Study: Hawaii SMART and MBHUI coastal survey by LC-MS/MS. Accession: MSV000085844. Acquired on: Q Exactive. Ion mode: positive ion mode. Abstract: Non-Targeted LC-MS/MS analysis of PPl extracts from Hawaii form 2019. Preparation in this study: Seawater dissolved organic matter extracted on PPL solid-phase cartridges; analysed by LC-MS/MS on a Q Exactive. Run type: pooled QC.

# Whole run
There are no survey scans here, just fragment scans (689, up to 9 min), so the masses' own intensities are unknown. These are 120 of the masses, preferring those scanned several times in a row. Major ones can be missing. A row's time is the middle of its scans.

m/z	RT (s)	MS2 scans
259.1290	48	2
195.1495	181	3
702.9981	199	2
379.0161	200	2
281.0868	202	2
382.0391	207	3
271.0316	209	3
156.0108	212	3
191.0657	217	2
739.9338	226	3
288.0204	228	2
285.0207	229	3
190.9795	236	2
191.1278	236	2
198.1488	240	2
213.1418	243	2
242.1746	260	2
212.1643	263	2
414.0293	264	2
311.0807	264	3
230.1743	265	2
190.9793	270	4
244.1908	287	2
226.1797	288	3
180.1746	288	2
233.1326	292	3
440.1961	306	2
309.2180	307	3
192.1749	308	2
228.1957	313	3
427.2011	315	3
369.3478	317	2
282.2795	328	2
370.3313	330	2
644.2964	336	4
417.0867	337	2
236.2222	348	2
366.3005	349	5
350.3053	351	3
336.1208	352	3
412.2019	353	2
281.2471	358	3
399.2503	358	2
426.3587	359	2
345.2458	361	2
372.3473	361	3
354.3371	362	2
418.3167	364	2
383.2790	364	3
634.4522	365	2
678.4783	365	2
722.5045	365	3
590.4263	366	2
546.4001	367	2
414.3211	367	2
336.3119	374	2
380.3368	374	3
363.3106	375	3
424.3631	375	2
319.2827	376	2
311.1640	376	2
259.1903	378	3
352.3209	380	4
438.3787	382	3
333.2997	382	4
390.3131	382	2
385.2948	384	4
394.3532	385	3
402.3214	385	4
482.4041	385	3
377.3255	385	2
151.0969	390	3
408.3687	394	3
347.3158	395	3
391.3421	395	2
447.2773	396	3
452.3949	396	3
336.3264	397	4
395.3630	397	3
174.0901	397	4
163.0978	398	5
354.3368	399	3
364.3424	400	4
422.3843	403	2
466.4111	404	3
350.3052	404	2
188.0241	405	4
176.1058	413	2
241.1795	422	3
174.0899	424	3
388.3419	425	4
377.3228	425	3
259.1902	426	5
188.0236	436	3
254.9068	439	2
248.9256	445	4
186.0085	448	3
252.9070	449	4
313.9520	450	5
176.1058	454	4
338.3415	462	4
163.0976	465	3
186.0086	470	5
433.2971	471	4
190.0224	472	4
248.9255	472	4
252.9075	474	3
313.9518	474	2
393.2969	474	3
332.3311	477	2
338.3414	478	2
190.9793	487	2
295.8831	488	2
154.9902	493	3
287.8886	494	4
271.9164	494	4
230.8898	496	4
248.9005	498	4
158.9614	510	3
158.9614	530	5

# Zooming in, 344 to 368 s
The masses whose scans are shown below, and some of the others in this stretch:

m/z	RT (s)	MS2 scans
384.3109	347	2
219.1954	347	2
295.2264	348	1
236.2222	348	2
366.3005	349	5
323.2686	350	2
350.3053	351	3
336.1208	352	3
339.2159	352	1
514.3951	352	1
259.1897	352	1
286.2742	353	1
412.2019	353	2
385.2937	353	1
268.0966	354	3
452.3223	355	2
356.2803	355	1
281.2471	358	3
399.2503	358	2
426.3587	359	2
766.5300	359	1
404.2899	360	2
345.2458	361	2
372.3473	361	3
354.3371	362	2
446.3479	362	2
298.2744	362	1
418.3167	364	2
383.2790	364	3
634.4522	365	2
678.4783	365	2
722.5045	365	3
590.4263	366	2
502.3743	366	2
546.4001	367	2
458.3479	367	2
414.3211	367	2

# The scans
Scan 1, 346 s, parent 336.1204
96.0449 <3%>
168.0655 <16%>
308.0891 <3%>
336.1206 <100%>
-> Ion formula probably C18H19NNaO4+.
Peaks:
- 336.1206: C18H19NNaO4+ (precursor)
- 168.0655: C8H10NO3+
- 96.0449: C5H6NO+

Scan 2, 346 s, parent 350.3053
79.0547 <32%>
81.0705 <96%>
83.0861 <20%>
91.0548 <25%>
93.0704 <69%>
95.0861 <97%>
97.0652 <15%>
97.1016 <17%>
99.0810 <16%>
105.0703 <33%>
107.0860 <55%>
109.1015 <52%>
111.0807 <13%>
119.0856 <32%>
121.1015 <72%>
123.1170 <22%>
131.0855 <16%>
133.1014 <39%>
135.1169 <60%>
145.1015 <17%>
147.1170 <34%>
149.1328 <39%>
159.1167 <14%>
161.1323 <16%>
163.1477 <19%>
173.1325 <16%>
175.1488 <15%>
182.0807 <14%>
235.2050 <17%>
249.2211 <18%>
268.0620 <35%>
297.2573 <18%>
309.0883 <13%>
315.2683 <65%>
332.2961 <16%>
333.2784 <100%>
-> Ion formula C22H40NO2+; adduct and structure open.
Peaks:
- 332.2961: C22H38NO+
- 315.2683: C22H35O+
- 249.2211: C17H29O+
- 175.1488: C13H19+
- 173.1325: C13H17+
- 163.1477: C12H19+
- 161.1323: C12H17+
- 159.1167: C12H15+
- 149.1328: C11H17+
- 147.1170: C11H15+
- 145.1015: C11H13+
- 135.1169: C10H15+
- 133.1014: C10H13+
- 131.0855: C10H11+
- 123.1170: C9H15+
- 121.1015: C9H13+
- 119.0856: C9H11+
- 111.0807: C7H11O+
- 109.1015: C8H13+
- 107.0860: C8H11+
- 105.0703: C8H9+
- 99.0810: C6H11O+
- 97.1016: C7H13+
- 97.0652: C6H9O+
- 95.0861: C7H11+
- 93.0704: C7H9+
- 91.0548: C7H7+
- 83.0861: C6H11+
- 81.0705: C6H9+
- 79.0547: C6H7+

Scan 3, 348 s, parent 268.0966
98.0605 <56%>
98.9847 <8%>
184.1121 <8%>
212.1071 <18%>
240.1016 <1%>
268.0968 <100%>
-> Ion formula C16H14NO3+; adduct and structure open. A better scan would help confirm this.
Peaks:
- 268.0968: C16H14NO3+ (precursor)
- 212.1071: C14H14NO+
- 184.1121: C13H14N+
- 98.0605: C5H8NO+

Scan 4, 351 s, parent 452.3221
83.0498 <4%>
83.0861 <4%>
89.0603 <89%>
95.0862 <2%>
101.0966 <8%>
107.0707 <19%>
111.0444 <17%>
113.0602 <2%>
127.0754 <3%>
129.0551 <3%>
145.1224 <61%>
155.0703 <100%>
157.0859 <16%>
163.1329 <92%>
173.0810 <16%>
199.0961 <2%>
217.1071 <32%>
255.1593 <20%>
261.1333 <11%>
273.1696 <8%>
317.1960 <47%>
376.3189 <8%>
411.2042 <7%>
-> Likely Bis[2-(2-butoxyethoxy)ethyl] hexandioate, CCCCOCCOCCOC(=O)CCCCC(=O)OCCOCCOCCCC (C22H42O8, [M+NH4]+).
Peaks:
- 217.1071: C10H17O5+
- 173.0810: C8H13O4+
- 163.1329: C8H19O3+ (*OCCOCCOCCCC)
- 157.0859: C8H13O3+
- 155.0703: C8H11O3+
- 145.1224: C8H17O2+ (*CCOCCOCCCC)
- 111.0444: C6H7O2+
- 107.0707: C4H11O3+
- 101.0966: C6H13O+ (*CCOCCCC)
- 89.0603: C4H9O2+
Possible structures for C22H42O8 [M+NH4]+ (probability):
- Bis[2-(2-butoxyethoxy)ethyl] hexandioate, CCCCOCCOCCOC(=O)CCCCC(=O)OCCOCCOCCCC: 0.70
- bis[2-(2-butoxyethoxy)ethyl] 2-propylpropanedioate, CCCCOCCOCCOC(=O)C(CCC)C(=O)OCCOCCOCCCC: 0.03
- none of these: 0.27

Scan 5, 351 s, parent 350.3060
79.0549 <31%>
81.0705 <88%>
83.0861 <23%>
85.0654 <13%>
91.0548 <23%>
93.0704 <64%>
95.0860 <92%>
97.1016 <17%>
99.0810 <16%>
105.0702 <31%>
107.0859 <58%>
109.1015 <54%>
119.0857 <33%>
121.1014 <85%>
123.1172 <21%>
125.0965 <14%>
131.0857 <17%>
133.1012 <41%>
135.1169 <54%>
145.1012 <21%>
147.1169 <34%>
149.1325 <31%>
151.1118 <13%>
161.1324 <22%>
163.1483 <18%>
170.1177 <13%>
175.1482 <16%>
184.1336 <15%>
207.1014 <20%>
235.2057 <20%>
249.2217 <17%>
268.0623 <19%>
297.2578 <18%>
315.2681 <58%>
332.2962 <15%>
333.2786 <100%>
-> Ion formula C22H40NO2+; adduct and structure open.
Peaks:
- 332.2962: C22H38NO+
- 297.2578: C22H33+
- 249.2217: C17H29O+
- 235.2057: C16H27O+
- 184.1336: C10H18NO2+
- 175.1482: C13H19+
- 170.1177: C9H16NO2+
- 163.1483: C12H19+
- 161.1324: C12H17+
- 151.1118: C10H15O+
- 149.1325: C11H17+
- 147.1169: C11H15+
- 145.1012: C11H13+
- 135.1169: C10H15+
- 133.1012: C10H13+
- 131.0857: C10H11+
- 125.0965: C8H13O+
- 123.1172: C9H15+
- 121.1014: C9H13+
- 119.0857: C9H11+
- 109.1015: C8H13+
- 107.0859: C8H11+
- 105.0702: C8H9+
- 99.0810: C6H11O+
- 97.1016: C7H13+
- 95.0860: C7H11+
- 93.0704: C7H9+
- 91.0548: C7H7+
- 85.0654: C5H9O+
- 83.0861: C6H11+
- 81.0705: C6H9+
- 79.0549: C6H7+

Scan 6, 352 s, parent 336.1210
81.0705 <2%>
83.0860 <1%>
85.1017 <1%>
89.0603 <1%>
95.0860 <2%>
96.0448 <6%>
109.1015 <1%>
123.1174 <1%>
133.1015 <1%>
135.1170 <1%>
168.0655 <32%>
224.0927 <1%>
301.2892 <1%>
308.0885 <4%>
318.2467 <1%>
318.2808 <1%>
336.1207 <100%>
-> Ion formula probably C18H19NNaO4+.
Peaks:
- 336.1207: C18H19NNaO4+ (precursor)
- 168.0655: C8H10NO3+
- 96.0448: C5H6NO+
- 95.0860: C7H11+
- 81.0705: C6H9+

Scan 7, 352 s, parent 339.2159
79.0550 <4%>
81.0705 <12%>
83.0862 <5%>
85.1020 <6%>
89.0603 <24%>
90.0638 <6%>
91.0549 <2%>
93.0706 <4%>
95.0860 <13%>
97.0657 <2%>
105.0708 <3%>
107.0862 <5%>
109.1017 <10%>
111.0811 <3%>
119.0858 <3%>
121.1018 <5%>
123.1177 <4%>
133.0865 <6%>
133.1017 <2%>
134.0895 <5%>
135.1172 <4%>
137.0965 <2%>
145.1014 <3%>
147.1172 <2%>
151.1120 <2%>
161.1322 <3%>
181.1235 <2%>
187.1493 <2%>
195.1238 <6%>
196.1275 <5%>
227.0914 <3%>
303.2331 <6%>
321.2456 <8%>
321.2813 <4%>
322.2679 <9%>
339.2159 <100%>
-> Ion formula probably C19H31O5+.
Peaks:
- 339.2159: C19H31O5+ (precursor)
- 227.0914: C11H15O5+
- 195.1238: C8H19O5+
- 187.1493: C14H19+
- 181.1235: C11H17O2+
- 161.1322: C12H17+
- 151.1120: C10H15O+
- 147.1172: C11H15+
- 145.1014: C11H13+
- 137.0965: C9H13O+
- 135.1172: C10H15+
- 133.1017: C10H13+
- 123.1177: C9H15+
- 121.1018: C9H13+
- 119.0858: C9H11+
- 111.0811: C7H11O+
- 109.1017: C8H13+
- 107.0862: C8H11+
- 105.0708: C8H9+
- 97.0657: C6H9O+
- 95.0860: C7H11+
- 93.0706: C7H9+
- 91.0549: C7H7+
- 85.1020: C6H13+
- 83.0862: C6H11+
- 81.0705: C6H9+
- 79.0550: C6H7+

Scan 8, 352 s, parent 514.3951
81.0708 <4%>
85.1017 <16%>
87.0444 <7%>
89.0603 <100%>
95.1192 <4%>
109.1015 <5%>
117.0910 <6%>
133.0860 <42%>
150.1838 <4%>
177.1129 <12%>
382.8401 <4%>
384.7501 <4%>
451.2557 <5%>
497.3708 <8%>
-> Tentatively CCCCCCCCCOCCOCCOCCOCCOCCOCCOCCOCCO (C25H52O9, [M+NH4]+).
Peaks:
- 497.3708: C25H53O9+
- 177.1129: C8H17O4+
- 133.0860: C6H13O3+
- 117.0910: C6H13O2+
- 109.1015: C8H13+
- 89.0603: C4H9O2+
- 87.0444: C4H7O2+
- 85.1017: C6H13+
- 81.0708: C6H9+
Possible structures for C25H52O9 [M+NH4]+ (probability):
- CCCCCCCCCOCCOCCOCCOCCOCCOCCOCCOCCO: 0.62
- none of these: 0.38

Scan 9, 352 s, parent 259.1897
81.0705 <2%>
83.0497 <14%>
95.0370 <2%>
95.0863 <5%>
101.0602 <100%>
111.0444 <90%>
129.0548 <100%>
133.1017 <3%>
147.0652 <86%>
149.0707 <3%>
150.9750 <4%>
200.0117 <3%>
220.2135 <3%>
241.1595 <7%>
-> Likely Mono(2-ethylhexyl) adipate, CCCCC(CC)COC(=O)CCCCC(=O)O or a close isomer (C14H26O4, [M+H]+).
Peaks:
- 147.0652: C6H11O4+
- 129.0548: C6H9O3+
- 111.0444: C6H7O2+
- 101.0602: C5H9O2+
- 95.0863: C7H11+
- 83.0497: C5H7O+
Possible structures for C14H26O4 [M+H]+ (probability):
- Mono(2-ethylhexyl) adipate, CCCCC(CC)COC(=O)CCCCC(=O)O: 0.40
- Diisobutyl adipate, CC(C)COC(=O)CCCCC(=O)OCC(C)C: 0.04
- none of these: 0.56

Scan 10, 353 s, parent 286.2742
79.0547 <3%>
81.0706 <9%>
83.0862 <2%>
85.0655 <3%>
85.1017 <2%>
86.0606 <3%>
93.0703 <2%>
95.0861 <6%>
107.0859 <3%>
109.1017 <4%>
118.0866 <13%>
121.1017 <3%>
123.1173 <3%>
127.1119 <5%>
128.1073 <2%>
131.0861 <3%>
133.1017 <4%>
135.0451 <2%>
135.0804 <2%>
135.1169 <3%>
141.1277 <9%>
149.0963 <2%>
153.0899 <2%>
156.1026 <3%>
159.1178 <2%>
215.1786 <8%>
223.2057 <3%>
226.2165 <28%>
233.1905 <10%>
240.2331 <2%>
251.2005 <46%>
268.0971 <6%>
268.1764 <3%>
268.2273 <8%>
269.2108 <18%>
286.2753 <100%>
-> Ion formula probably C17H36NO2+.

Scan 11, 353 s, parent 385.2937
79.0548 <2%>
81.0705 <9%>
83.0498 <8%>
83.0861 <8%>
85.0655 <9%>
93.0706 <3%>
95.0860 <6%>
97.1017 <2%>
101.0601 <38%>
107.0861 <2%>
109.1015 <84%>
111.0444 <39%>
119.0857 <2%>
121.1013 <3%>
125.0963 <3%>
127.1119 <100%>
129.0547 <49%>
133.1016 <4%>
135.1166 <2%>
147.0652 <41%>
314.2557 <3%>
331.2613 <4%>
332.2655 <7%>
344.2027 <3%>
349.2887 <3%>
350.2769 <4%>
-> C22H41O5+; most likely C22H40O5 as [M+H]+. No structure assigned.
Peaks:
- 147.0652: C6H11O4+
- 129.0547: C6H9O3+
- 127.1119: C8H15O+
- 111.0444: C6H7O2+
- 109.1015: C8H13+
- 101.0601: C5H9O2+
- 95.0860: C7H11+
- 85.0655: C5H9O+
- 83.0861: C6H11+
- 83.0498: C5H7O+
- 81.0705: C6H9+

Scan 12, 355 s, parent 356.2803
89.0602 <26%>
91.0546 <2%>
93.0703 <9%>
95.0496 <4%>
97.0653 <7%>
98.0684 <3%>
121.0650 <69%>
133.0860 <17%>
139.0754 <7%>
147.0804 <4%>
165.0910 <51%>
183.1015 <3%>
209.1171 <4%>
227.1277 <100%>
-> Tentatively CC(C)(C)CC(C)(C)c1ccc(OCCOCCOCCO)cc1 (C20H34O4, [M+NH4]+).
Peaks:
- 227.1277: C12H19O4+
- 165.0910: C10H13O2+
- 139.0754: C8H11O2+
- 121.0650: C8H9O+
- 97.0653: C6H9O+
- 93.0703: C7H9+
Possible structures for C20H34O4 [M+NH4]+ (probability):
- CC(C)(C)CC(C)(C)c1ccc(OCCOCCOCCO)cc1: 0.63
- CCCCCC(C)(C)c1ccc(OCCOCCOCCO)cc1: 0.06
- none of these: 0.31

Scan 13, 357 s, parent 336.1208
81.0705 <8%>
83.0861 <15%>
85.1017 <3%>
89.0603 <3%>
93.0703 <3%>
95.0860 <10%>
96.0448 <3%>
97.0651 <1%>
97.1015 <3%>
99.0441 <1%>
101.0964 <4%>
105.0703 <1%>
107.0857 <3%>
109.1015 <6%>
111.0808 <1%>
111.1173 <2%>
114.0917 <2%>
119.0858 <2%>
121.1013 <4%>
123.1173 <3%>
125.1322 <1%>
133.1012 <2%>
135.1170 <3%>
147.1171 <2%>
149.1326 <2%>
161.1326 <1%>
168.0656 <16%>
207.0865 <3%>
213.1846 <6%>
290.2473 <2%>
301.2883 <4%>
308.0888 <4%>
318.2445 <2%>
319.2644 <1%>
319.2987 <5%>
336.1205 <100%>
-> Candidate ion formulas, none certain: C14H23ClNO6+ 0.08. Low-mass fragments fit 168.0656 C8H10NO3+, 161.1326 C12H17+, 149.1326 C11H17+, 147.1171 C11H15+, 135.1170 C10H15+, 133.1012 C10H13+, 123.1173 C9H15+, 121.1013 C9H13+, 119.0858 C9H11+, 114.0917 C6H12NO+, 111.1173 C8H15+, 111.0808 C7H11O+, 109.1015 C8H13+, 107.0857 C8H11+, 105.0703 C8H9+, 101.0964 C6H13O+, 99.0441 C5H7O2+, 97.1015 C7H13+, 97.0651 C6H9O+, 96.0448 C5H6NO+, 95.0860 C7H11+, 93.0703 C7H9+, 89.0603 C4H9O2+, 85.1017 C6H13+, 83.0861 C6H11+, 81.0705 C6H9+. Commonly read as 89.0603 (polyethylene glycol unit), though other structures fit.

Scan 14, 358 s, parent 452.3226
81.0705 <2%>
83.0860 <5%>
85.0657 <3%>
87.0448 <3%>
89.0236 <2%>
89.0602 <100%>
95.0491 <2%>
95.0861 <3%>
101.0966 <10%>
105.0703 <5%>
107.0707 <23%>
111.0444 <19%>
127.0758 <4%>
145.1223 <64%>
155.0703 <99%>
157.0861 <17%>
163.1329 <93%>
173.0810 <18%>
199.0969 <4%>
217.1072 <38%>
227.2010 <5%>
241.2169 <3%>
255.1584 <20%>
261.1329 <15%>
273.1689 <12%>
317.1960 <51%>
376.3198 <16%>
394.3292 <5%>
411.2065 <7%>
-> Tentatively Bis[2-(2-butoxyethoxy)ethyl] hexandioate, CCCCOCCOCCOC(=O)CCCCC(=O)OCCOCCOCCCC (C22H42O8, [M+NH4]+).
Peaks:
- 227.2010: C14H27O2+
- 217.1072: C10H17O5+
- 173.0810: C8H13O4+
- 163.1329: C8H19O3+
- 157.0861: C8H13O3+
- 155.0703: C8H11O3+
- 145.1223: C8H17O2+
- 127.0758: C7H11O2+
- 111.0444: C6H7O2+
- 107.0707: C4H11O3+
- 105.0703: C8H9+
- 101.0966: C6H13O+
- 89.0602: C4H9O2+
- 83.0860: C6H11+
Possible structures for C22H42O8 [M+NH4]+ (probability):
- Bis[2-(2-butoxyethoxy)ethyl] hexandioate, CCCCOCCOCCOC(=O)CCCCC(=O)OCCOCCOCCCC: 0.70
- bis[2-(2-butoxyethoxy)ethyl] 2-propylpropanedioate, CCCCOCCOCCOC(=O)C(CCC)C(=O)OCCOCCOCCCC: 0.03
- none of these: 0.27

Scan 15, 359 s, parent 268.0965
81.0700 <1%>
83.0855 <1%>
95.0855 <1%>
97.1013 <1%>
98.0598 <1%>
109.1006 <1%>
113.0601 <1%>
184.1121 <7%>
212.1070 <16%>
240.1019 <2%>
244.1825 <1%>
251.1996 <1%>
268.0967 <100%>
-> Ion formula C16H14NO3+; adduct and structure open.
Peaks:
- 268.0967: C16H14NO3+ (precursor)
- 240.1019: C15H14NO2+
- 212.1070: C14H14NO+
- 184.1121: C13H14N+
- 113.0601: C6H9O2+
- 98.0598: C5H8NO+
- 81.0700: C6H9+

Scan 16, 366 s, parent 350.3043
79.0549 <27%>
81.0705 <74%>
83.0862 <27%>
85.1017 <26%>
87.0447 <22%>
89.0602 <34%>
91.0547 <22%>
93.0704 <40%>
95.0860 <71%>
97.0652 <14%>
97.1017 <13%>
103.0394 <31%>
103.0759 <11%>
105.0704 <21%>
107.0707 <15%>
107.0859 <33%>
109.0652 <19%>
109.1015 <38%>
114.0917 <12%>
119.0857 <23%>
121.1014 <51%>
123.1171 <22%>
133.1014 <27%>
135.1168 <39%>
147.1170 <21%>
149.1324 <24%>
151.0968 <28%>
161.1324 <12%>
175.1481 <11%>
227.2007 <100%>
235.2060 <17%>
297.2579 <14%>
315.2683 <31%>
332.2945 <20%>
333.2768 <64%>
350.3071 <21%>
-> C22H40NO2+; most likely C22H36O2 as [M+NH4]+. No structure assigned.
Peaks:
- 350.3071: C22H40NO2+ (precursor)
- 315.2683: C22H35O+
- 297.2579: C22H33+
- 235.2060: C16H27O+
- 227.2007: C14H27O2+
- 175.1481: C13H19+
- 161.1324: C12H17+
- 149.1324: C11H17+
- 147.1170: C11H15+
- 135.1168: C10H15+
- 133.1014: C10H13+
- 123.1171: C9H15+
- 121.1014: C9H13+
- 119.0857: C9H11+
- 109.1015: C8H13+
- 109.0652: C7H9O+
- 107.0859: C8H11+
- 105.0704: C8H9+
- 103.0759: C5H11O2+
- 97.1017: C7H13+
- 97.0652: C6H9O+
- 95.0860: C7H11+
- 93.0704: C7H9+
- 91.0547: C7H7+
- 87.0447: C4H7O2+
- 85.1017: C6H13+
- 83.0862: C6H11+
- 81.0705: C6H9+
- 79.0549: C6H7+

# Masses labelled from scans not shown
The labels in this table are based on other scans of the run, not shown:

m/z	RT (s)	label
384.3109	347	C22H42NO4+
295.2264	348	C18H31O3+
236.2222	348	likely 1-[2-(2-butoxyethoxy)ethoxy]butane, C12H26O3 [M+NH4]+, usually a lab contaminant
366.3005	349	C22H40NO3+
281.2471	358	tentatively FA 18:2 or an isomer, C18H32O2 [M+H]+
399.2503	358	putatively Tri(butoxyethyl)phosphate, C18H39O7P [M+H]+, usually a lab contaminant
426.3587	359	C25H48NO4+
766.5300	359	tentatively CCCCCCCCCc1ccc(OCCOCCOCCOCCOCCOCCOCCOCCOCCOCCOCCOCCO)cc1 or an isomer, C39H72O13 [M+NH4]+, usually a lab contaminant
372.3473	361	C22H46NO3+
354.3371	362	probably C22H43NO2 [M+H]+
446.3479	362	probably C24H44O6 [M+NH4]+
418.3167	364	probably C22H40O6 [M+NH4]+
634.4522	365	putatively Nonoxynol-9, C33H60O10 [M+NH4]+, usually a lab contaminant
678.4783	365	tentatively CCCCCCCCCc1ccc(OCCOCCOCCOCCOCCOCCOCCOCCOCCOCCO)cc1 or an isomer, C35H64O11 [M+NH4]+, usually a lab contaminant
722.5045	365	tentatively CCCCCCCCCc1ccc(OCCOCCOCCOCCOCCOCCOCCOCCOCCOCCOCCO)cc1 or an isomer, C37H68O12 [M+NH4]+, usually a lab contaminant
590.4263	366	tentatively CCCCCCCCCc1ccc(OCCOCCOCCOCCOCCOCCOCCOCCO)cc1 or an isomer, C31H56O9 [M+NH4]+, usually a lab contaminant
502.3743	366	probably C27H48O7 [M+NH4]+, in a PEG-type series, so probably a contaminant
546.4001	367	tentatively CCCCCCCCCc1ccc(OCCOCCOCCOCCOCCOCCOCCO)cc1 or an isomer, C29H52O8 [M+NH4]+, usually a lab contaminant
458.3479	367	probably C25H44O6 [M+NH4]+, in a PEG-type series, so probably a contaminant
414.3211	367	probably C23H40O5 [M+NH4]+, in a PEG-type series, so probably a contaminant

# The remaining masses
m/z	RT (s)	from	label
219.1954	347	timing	probably [M+H]+ of the molecule that gives 236.2222 (likely 1-[2-(2-butoxyethoxy)ethoxy]butane), usually a lab contaminant
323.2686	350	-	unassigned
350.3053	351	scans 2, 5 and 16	probably C22H36O2 [M+NH4]+
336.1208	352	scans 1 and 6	tentatively C18H19NNaO4+
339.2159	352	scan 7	tentatively C19H31O5+
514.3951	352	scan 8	tentatively CCCCCCCCCOCCOCCOCCOCCOCCOCCOCCOCCO, C25H52O9 [M+NH4]+, usually a lab contaminant
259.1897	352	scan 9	likely Mono(2-ethylhexyl) adipate or an isomer, C14H26O4 [M+H]+, usually a lab contaminant
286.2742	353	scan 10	tentatively C17H36NO2+
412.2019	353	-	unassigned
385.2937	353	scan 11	probably C22H40O5 [M+H]+
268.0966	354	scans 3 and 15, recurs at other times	probably C16H14NO3+ (perhaps background, or a peak's tail)
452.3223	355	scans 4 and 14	likely Bis[2-(2-butoxyethoxy)ethyl] hexandioate, C22H42O8 [M+NH4]+, usually a lab contaminant
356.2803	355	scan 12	tentatively CC(C)(C)CC(C)(C)c1ccc(OCCOCCOCCO)cc1, C20H34O4 [M+NH4]+, usually a lab contaminant
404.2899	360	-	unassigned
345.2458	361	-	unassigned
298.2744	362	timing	probably [M+NH4]+ of the molecule that gives 281.2471 (tentatively FA 18:2 or an isomer)
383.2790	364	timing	probably [M+H-H2O]+ of the molecule that gives 418.3167 (C22H40O6)

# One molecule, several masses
- At 348 s, 2 masses probably come from one molecule, likely 1-[2-(2-butoxyethoxy)ethoxy]butane (C12H26O3), usually a lab contaminant: 236.2222 [M+NH4]+ and 219.1954 [M+H]+.
- At 358 s, 2 masses probably come from one molecule, tentatively FA 18:2 or an isomer (C18H32O2): 281.2471 [M+H]+ and 298.2744 [M+NH4]+.
- At 364 s, 2 masses probably come from one molecule, C22H40O6: 418.3167 [M+NH4]+ and 383.2790 [M+H-H2O]+.